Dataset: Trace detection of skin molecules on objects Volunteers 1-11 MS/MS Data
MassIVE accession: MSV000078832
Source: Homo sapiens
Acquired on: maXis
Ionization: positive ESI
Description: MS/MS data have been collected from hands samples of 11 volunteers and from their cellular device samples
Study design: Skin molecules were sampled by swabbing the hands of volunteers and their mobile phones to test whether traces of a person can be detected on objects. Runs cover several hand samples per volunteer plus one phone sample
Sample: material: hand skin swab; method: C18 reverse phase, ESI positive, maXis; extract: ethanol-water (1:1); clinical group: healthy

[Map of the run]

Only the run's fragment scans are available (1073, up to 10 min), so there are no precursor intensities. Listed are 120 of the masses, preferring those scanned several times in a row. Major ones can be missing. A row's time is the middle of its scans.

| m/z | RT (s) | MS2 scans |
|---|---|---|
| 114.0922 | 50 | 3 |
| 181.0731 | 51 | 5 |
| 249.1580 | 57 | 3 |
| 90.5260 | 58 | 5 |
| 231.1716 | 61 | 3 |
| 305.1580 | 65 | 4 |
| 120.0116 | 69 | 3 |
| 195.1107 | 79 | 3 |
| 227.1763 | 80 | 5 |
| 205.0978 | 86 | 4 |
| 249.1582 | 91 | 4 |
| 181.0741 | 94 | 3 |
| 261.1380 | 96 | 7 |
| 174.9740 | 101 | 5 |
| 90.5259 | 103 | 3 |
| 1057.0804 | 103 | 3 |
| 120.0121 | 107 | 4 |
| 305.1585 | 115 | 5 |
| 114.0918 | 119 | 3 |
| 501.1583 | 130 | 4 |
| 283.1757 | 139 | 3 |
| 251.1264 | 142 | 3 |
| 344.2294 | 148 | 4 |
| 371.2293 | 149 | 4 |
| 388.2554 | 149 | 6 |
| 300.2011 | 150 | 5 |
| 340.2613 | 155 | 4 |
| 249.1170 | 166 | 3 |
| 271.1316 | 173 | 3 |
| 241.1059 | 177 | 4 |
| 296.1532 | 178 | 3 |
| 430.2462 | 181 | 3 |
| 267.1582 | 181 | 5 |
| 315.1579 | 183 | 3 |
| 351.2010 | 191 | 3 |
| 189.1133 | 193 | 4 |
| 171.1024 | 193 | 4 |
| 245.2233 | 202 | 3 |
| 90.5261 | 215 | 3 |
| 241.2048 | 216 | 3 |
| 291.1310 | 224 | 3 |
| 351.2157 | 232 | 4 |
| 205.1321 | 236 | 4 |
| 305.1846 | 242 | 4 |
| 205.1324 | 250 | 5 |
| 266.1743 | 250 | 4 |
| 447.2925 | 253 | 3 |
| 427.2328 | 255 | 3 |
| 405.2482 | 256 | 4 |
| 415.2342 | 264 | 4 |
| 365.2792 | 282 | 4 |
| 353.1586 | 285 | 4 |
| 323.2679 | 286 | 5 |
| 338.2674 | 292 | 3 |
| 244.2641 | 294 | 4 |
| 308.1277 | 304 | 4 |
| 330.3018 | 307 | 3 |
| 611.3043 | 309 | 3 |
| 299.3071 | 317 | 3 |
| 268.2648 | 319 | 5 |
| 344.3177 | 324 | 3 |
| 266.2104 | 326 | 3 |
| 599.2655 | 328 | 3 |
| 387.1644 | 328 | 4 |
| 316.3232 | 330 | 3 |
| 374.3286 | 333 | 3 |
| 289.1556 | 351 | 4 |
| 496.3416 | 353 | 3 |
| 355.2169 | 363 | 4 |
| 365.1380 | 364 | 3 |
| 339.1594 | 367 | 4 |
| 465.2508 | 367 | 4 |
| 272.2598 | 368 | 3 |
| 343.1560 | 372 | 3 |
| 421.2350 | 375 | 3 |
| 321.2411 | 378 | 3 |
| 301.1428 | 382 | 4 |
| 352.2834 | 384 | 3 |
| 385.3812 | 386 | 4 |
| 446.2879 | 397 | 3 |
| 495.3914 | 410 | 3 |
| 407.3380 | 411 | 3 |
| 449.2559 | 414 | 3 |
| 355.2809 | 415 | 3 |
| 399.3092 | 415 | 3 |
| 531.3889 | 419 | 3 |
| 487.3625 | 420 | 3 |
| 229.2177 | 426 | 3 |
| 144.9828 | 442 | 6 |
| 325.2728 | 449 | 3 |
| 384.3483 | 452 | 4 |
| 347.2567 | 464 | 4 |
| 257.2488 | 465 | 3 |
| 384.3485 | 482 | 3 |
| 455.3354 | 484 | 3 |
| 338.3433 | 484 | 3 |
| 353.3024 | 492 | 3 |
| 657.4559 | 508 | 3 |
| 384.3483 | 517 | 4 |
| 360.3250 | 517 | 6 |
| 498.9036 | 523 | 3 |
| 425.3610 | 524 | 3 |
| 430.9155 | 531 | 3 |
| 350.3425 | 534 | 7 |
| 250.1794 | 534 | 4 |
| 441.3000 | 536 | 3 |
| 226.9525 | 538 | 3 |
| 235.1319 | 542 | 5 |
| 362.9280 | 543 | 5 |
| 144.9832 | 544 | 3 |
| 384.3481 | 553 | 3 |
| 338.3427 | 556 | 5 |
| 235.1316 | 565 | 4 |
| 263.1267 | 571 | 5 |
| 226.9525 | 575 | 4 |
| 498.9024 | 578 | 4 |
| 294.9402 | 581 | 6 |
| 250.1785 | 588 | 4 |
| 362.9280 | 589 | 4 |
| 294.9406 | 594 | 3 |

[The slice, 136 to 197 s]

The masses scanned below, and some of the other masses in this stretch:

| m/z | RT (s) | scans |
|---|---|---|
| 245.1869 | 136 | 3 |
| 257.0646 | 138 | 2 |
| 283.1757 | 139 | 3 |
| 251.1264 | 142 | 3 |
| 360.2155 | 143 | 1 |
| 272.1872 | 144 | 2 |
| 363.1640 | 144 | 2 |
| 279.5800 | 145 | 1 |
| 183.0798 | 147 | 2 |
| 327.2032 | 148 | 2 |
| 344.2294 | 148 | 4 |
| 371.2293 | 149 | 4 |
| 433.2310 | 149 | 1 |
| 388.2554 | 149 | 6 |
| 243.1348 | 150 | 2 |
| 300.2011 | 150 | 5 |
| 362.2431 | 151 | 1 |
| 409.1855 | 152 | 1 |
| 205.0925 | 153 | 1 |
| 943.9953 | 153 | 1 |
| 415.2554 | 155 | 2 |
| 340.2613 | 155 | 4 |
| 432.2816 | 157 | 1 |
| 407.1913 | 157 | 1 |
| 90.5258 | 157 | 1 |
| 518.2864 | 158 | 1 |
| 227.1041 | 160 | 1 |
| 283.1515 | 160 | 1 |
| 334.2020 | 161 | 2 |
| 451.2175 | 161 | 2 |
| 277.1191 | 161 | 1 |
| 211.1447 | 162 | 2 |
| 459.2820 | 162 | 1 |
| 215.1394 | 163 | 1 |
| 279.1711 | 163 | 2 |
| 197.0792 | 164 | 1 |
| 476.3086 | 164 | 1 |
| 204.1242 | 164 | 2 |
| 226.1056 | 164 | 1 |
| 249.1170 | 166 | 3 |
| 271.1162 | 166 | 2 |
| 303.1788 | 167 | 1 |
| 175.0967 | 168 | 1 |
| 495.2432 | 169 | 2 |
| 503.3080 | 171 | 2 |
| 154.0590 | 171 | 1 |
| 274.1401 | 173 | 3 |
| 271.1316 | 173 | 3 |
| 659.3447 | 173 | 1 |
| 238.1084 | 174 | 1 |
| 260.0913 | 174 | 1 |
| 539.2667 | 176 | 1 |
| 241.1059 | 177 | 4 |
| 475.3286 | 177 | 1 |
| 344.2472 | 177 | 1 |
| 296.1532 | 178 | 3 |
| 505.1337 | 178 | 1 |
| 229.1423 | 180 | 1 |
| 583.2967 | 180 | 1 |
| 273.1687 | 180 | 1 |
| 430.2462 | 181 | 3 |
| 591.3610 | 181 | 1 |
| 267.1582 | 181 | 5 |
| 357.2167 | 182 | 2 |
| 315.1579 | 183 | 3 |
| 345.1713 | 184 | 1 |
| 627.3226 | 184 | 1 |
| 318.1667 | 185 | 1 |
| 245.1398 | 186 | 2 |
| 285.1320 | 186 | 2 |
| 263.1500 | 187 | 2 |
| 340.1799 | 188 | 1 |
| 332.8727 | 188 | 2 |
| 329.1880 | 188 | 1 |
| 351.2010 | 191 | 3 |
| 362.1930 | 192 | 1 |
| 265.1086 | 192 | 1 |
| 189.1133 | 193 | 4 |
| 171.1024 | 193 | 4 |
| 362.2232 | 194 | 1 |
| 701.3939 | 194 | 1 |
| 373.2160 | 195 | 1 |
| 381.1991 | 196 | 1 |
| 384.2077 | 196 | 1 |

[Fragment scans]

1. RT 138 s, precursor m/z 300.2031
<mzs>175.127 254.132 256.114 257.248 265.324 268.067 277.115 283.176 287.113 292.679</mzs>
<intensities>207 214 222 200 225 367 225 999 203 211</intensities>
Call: Tentative composition C12H30NO7+. The call may need more than this one scan. Some main peaks are unassigned, so the spectrum may be mixed.

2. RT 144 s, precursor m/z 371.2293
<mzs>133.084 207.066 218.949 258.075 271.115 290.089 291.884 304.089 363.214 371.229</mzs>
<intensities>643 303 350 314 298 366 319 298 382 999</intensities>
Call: Tentative composition C16H35O9+. This scan alone may not settle the call. Some main peaks are unassigned, so the spectrum may be mixed.

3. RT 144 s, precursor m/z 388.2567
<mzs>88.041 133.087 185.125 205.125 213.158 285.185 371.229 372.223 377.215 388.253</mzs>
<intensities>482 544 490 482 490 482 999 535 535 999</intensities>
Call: Tentative composition C16H38NO9+. The call may need more than this one scan. Some main peaks are unassigned, so the spectrum may be mixed.

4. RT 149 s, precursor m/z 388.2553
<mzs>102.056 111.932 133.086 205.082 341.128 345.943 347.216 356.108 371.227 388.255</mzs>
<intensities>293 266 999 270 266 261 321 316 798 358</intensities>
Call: Mass differences fit NH3 to 371.227. Fragments with one fitting formula: 133.086 C6H13O3+, 102.056 C4H8NO2+. Often a marker: 133.086 (polyethylene glycol unit); isomers are possible. No confident formula. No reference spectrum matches.

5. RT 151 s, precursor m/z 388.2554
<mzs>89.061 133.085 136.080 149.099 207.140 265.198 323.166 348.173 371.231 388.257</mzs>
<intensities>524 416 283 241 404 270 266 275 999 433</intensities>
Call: Tentative composition C16H38NO9+. The call may need more than this one scan. Some main peaks are unassigned, so the spectrum may be mixed.

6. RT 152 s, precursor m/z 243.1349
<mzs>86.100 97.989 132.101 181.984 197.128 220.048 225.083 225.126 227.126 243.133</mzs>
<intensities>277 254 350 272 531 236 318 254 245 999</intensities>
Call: Composition C11H19N2O4+; not identified further. This scan alone may not settle the call.

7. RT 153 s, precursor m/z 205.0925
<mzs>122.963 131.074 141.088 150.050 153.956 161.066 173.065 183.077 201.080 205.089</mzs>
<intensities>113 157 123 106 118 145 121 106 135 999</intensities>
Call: Mass differences fit CH4O to 173.065. No confident formula. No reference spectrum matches.

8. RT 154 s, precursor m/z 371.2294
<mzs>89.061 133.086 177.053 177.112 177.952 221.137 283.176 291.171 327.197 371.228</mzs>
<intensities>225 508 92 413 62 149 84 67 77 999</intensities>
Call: Composition C16H35O9+; not identified further.
Fragment ions: m/z 371.228 precursor | m/z 283.176 C12H27O7+ (loss of C4H8O2) | m/z 221.137 C10H21O5+ (loss of C6H14O4) | m/z 177.112 C8H17O4+ (loss of C8H18O5) | m/z 133.086 C6H13O3+ | m/z 89.061 C4H9O2+

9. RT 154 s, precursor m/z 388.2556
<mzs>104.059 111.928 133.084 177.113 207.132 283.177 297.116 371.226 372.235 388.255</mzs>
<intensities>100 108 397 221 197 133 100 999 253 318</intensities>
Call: Tentative composition C16H38NO9+. The call may need more than this one scan.
Structure candidates for C16H34O9 [M+NH4]+, most likely first: 0.29 Octaethylene glycol, OCCOCCOCCOCCOCCOCCOCCOCCO | 0.71 something else
Fragment ions: m/z 388.255 precursor | m/z 371.226 C16H35O9+ (loss of NH3) | m/z 283.177 C12H27O7+ (loss of C4H11NO2) | m/z 177.113 C8H17O4+

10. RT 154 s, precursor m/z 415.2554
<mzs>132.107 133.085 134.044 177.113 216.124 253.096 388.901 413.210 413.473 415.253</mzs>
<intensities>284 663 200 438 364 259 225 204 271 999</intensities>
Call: Tentative composition C18H39O10+. This scan alone may not settle the call. Some main peaks are unassigned, so the spectrum may be mixed.

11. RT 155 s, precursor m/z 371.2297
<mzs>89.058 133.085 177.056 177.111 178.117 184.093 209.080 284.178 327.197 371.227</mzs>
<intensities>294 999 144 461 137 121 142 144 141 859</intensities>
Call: No confident formula. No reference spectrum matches.

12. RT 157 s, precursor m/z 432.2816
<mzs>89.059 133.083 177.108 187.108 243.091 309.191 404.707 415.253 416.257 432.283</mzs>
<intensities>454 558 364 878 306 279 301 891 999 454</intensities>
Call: Tentative composition C18H42NO10+. The call may need more than this one scan. Some main peaks are unassigned, so the spectrum may be mixed.

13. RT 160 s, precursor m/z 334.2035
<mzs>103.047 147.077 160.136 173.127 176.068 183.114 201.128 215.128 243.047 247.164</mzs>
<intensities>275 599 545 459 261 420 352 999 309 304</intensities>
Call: Tentative composition C19H28NO4+. Some main peaks are unassigned, so the spectrum may be mixed.

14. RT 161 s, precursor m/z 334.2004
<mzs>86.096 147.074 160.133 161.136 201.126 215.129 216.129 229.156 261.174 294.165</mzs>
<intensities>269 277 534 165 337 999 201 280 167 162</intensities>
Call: Fragments with one fitting formula: 86.096 C5H12N+. Often a marker: 86.096 (leucine or isoleucine immonium); isomers are possible. Formula candidates: C14H28N3O6+ 0.09. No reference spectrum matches.

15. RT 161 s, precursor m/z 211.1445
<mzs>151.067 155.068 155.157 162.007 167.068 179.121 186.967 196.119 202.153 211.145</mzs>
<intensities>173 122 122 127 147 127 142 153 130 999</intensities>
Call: No confident formula. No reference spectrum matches.

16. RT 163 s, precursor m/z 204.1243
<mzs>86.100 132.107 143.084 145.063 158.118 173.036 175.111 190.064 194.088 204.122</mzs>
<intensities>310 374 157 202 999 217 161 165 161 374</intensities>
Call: Composition C9H18NO4+; not identified further.

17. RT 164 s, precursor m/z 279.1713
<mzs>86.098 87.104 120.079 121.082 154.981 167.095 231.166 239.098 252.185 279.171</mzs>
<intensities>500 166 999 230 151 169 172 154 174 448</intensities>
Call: Tentative composition C15H23N2O3+. Some main peaks are unassigned, so the spectrum may be mixed.

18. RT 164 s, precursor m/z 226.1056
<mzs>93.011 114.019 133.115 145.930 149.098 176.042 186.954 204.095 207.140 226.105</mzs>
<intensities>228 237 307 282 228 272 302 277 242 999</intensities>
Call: Tentative composition C9H17NNaO4+. This ion alone may not settle the call. Some main peaks are unassigned, so the spectrum may be mixed.

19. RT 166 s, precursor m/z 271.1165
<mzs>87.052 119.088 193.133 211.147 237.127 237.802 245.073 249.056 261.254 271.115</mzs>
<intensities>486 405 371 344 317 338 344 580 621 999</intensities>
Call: Mass differences fit H2S to 237.127. No confident formula. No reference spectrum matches.

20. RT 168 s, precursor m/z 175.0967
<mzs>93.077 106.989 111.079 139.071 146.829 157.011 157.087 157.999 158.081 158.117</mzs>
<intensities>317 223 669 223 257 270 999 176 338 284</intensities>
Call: Mass differences fit CH2O2 + H2O to 111.079. No confident formula. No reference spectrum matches.

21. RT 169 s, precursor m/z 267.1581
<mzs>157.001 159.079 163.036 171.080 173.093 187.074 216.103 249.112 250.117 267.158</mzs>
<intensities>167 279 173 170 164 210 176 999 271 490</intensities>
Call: No confident formula. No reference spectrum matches.

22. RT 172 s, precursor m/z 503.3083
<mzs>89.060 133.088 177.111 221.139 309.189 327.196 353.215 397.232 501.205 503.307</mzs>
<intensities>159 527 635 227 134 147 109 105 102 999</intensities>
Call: [M+H]+ of C22H46O12, probably undecaethylene glycol, OCCOCCOCCOCCOCCOCCOCCOCCOCCOCCOCCO.

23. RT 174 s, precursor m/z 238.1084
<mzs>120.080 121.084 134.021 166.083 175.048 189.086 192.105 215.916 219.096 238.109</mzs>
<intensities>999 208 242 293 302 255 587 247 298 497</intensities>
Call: [M+H]+ of C12H15NO4; a weak lead is N-lactoyl-phenylalanine, CC(O)C(=O)NC(Cc1ccccc1)C(=O)O or something close to it. Some main peaks are unassigned, so the spectrum may be mixed.

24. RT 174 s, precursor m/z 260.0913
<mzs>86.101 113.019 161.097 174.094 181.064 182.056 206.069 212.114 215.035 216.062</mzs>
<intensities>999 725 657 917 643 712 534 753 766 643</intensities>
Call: Appears at about the same time as scan 23, and together they fit one molecule, C12H15NO4, as [M+H]+ there and [M+Na]+ here. That would make the ion C12H15NNaO4+.

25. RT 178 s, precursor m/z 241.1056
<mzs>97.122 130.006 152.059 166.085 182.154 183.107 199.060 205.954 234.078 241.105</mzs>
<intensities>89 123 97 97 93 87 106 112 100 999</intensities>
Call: No confident formula. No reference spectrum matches.

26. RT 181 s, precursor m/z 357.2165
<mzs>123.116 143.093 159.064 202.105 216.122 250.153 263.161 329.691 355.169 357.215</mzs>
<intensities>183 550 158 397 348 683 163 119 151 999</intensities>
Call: Formula candidates: C16H29N4O5+ 0.09. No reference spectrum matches.

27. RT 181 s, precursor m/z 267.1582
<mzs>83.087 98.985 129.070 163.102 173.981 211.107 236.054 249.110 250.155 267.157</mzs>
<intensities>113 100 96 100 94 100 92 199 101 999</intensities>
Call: Tentative composition C13H24NaO4+. This scan alone may not settle the call.

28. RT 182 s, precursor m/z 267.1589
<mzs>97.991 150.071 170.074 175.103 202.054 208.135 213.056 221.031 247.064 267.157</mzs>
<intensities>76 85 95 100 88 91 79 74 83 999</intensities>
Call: Tentative composition C13H24NaO4+. This scan alone may not settle the call.

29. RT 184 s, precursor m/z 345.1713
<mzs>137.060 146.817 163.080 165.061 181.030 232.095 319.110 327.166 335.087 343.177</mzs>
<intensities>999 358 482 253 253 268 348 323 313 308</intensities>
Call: Tentative composition C20H25O5+. Some main peaks are unassigned, so the spectrum may be mixed.

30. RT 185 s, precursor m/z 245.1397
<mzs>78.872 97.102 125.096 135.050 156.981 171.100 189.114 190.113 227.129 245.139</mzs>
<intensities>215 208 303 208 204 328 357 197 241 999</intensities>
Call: Composition C12H21O5+; not identified further. This scan alone may not settle the call. Some main peaks are unassigned, so the spectrum may be mixed.

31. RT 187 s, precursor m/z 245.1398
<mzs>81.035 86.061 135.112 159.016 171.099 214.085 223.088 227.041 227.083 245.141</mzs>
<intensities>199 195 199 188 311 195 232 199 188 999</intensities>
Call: Fragments with one fitting formula: 86.061 C4H8NO+. No confident formula. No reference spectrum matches.

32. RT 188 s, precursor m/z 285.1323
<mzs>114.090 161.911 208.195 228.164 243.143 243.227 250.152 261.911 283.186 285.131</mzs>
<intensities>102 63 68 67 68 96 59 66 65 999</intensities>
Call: Tentative composition C12H22NaO6+. This ion alone may not settle the call.

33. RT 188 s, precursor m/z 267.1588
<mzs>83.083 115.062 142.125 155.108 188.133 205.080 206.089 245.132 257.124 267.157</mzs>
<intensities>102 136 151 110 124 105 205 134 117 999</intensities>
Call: Tentative composition C13H24NaO4+. This scan alone may not settle the call.

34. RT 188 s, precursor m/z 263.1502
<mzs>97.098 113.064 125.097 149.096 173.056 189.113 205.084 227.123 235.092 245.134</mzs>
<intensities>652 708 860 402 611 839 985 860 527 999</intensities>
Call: Tentative composition C12H23O6+. Some main peaks are unassigned, so the spectrum may be mixed.

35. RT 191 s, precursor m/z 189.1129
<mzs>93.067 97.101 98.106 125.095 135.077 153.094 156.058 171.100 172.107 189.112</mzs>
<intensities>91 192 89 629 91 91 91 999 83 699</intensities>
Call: [M+H]+ of C9H16O4; best candidate, uncertain: Azelaic acid, O=C(O)CCCCCCCC(=O)O. Class: Fatty Acyls.
Structure candidates for C9H16O4 [M+H]+, most likely first: 0.66 Azelaic acid, O=C(O)CCCCCCCC(=O)O | 0.34 something else
Fragment ions: m/z 189.112 precursor | m/z 171.100 C9H15O3+ (loss of H2O) | m/z 125.095 C8H13O+ (loss of CH2O2 + H2O) | m/z 97.101 C7H13+ (loss of C2H4O4)

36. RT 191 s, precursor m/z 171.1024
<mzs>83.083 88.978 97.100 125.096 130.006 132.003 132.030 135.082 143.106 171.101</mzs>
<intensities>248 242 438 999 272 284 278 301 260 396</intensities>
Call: Ion C9H15O3+, likely [M+H]+ of C9H14O3; structure open.

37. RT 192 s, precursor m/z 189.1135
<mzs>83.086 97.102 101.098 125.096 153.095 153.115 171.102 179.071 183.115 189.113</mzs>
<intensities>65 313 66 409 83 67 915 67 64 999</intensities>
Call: [M+H]+ of C9H16O4; best candidate, uncertain: Azelaic acid, O=C(O)CCCCCCCC(=O)O. Class: Fatty Acyls.
Structure candidates for C9H16O4 [M+H]+, most likely first: 0.66 Azelaic acid, O=C(O)CCCCCCCC(=O)O | 0.34 something else
Fragment ions: m/z 189.113 precursor | m/z 171.102 C9H15O3+ (loss of H2O) | m/z 125.096 C8H13O+ (loss of CH2O2 + H2O) | m/z 97.102 C7H13+ (loss of C2H4O4) | m/z 83.086 C6H11+ (loss of C3H6O4)

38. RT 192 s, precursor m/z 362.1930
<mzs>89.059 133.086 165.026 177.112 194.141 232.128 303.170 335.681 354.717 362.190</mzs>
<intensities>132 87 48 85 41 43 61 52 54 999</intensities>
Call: Fragments with one fitting formula: 89.059 C4H9O2+. Often a marker: 89.059 (polyethylene glycol unit); isomers are possible. No confident formula. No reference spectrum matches.

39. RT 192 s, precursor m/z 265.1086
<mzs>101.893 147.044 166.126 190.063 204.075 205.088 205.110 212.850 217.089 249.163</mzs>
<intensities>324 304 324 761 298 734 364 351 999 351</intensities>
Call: Tentative composition C14H17O5+. This scan alone may not settle the call. Some main peaks are unassigned, so the spectrum may be mixed.

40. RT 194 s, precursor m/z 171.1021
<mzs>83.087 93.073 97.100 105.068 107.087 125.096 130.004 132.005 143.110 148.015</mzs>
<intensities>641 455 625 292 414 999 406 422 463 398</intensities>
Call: Tentative composition C9H15O3+.

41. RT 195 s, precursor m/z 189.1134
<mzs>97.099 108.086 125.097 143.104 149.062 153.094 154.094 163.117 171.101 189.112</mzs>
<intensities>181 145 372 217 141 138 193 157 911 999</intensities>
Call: Ion C9H17O4+, likely [M+H]+ of C9H16O4; structure open.

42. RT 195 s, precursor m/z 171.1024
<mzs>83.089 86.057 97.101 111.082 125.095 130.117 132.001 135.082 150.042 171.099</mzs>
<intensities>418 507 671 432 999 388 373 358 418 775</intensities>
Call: Possibly a dimer of the ion at 86.057. Mass differences fit CH2O2 to 125.095, C2H2O3 to 97.101. Fragments with one fitting formula: 97.101 C7H13+. No confident formula. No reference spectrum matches.

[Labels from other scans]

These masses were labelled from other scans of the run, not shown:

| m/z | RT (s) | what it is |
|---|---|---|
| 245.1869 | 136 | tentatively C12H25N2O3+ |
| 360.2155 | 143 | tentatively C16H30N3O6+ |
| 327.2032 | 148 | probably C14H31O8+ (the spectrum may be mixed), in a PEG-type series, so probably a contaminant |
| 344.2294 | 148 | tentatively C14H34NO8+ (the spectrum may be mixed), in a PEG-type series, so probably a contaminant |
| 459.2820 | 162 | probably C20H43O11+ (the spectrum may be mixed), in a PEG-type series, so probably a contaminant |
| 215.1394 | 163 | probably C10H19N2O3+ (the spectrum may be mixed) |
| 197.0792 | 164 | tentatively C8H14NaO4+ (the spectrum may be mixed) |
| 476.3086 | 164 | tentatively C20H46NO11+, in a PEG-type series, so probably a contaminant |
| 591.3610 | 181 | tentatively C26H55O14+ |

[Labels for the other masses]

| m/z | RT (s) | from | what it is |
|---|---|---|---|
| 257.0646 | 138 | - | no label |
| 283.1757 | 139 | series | probably a PEG-type polymer or detergent, in a series 44.026 Da apart in neutral mass |
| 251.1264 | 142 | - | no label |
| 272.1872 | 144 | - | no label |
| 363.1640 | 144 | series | probably a PEG-type polymer or detergent, in a series 44.026 Da apart in neutral mass |
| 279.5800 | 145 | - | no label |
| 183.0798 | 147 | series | probably a PEG-type polymer or detergent, in a series 44.026 Da apart in neutral mass |
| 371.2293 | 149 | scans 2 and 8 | tentatively C16H35O9+ (the spectrum may be mixed), in a PEG-type series, so probably a contaminant |
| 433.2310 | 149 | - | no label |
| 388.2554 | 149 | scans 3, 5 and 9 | tentatively C16H38NO9+ (the spectrum may be mixed), in a PEG-type series, so probably a contaminant |
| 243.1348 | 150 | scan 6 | probably C11H19N2O4+ |
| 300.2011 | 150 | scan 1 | tentatively C12H30NO7+ (the spectrum may be mixed), in a PEG-type series, so probably a contaminant |
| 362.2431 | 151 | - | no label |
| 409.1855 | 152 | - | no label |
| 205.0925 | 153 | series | probably a PEG-type polymer or detergent, in a series 44.026 Da apart in neutral mass |
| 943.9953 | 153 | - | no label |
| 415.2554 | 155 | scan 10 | tentatively C18H39O10+ (the spectrum may be mixed), in a PEG-type series, so probably a contaminant |
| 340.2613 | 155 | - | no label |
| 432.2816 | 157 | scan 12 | tentatively C18H42NO10+ (the spectrum may be mixed), in a PEG-type series, so probably a contaminant |
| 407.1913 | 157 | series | probably a PEG-type polymer or detergent, in a series 44.026 Da apart in neutral mass |
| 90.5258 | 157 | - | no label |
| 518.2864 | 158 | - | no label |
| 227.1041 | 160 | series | probably a PEG-type polymer or detergent, in a series 44.026 Da apart in neutral mass |
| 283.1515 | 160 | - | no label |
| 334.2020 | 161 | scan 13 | tentatively C19H28NO4+ (the spectrum may be mixed) |
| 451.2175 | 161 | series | probably a PEG-type polymer or detergent, in a series 44.026 Da apart in neutral mass |
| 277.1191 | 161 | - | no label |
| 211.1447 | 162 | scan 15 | no label |
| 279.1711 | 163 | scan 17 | tentatively C15H23N2O3+ (the spectrum may be mixed) |
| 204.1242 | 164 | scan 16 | probably C9H18NO4+ |
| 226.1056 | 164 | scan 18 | tentatively C9H17NNaO4+ (the spectrum may be mixed) |
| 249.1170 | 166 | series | probably a PEG-type polymer or detergent, in a series 44.026 Da apart in neutral mass |
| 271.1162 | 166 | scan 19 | no label |
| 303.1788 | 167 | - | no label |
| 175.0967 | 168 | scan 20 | no label |
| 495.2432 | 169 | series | probably a PEG-type polymer or detergent, in a series 44.026 Da apart in neutral mass |
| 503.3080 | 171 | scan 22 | likely undecaethylene glycol, C22H46O12 [M+H]+, usually a lab contaminant |
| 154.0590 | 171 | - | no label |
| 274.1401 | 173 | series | probably a PEG-type polymer or detergent, in a series 44.026 Da apart in neutral mass |
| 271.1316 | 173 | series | probably a PEG-type polymer or detergent, in a series 44.026 Da apart in neutral mass |
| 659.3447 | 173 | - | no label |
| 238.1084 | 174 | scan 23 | tentatively N-lactoyl-phenylalanine or an isomer, C12H15NO4 [M+H]+ (the spectrum may be mixed) |
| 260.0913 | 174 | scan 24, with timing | probably [M+Na]+ of the molecule that gives 238.1084 (tentatively N-lactoyl-phenylalanine or an isomer) |
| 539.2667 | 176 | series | probably a PEG-type polymer or detergent, in a series 44.026 Da apart in neutral mass |
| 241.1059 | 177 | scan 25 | no label |
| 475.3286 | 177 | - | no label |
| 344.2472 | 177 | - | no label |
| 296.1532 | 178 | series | probably a PEG-type polymer or detergent, in a series 44.026 Da apart in neutral mass |
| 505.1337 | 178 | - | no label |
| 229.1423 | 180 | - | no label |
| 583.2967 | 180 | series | probably a PEG-type polymer or detergent, in a series 44.026 Da apart in neutral mass |
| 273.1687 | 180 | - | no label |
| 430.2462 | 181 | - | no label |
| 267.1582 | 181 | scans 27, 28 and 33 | tentatively C13H24NaO4+ |
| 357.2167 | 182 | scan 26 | no label |
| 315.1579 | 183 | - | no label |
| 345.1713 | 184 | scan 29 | tentatively C20H25O5+ (the spectrum may be mixed) |
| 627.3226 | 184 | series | probably a PEG-type polymer or detergent, in a series 44.026 Da apart in neutral mass |
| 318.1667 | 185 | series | probably a PEG-type polymer or detergent, in a series 44.026 Da apart in neutral mass |
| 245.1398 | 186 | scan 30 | probably C12H21O5+ (the spectrum may be mixed) |
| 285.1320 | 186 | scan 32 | tentatively C12H22NaO6+ |
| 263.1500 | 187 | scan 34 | tentatively C12H23O6+ (the spectrum may be mixed) |
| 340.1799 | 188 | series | probably a PEG-type polymer or detergent, in a series 44.026 Da apart in neutral mass |
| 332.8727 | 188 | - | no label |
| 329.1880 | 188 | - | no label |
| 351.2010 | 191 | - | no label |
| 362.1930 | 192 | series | probably a PEG-type polymer or detergent, in a series 44.026 Da apart in neutral mass |
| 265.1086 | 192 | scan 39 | tentatively C14H17O5+ (the spectrum may be mixed) |
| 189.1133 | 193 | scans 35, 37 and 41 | tentatively Azelaic acid, C9H16O4 [M+H]+ |
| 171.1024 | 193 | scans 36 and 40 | probably C9H14O3 [M+H]+ |
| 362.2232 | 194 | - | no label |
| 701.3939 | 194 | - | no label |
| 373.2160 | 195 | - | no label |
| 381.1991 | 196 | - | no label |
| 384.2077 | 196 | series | probably a PEG-type polymer or detergent, in a series 44.026 Da apart in neutral mass |

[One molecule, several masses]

- At 174 s, 2 masses probably come from one molecule, tentatively N-lactoyl-phenylalanine or an isomer (C12H15NO4): 238.1084 [M+H]+ and 260.0913 [M+Na]+.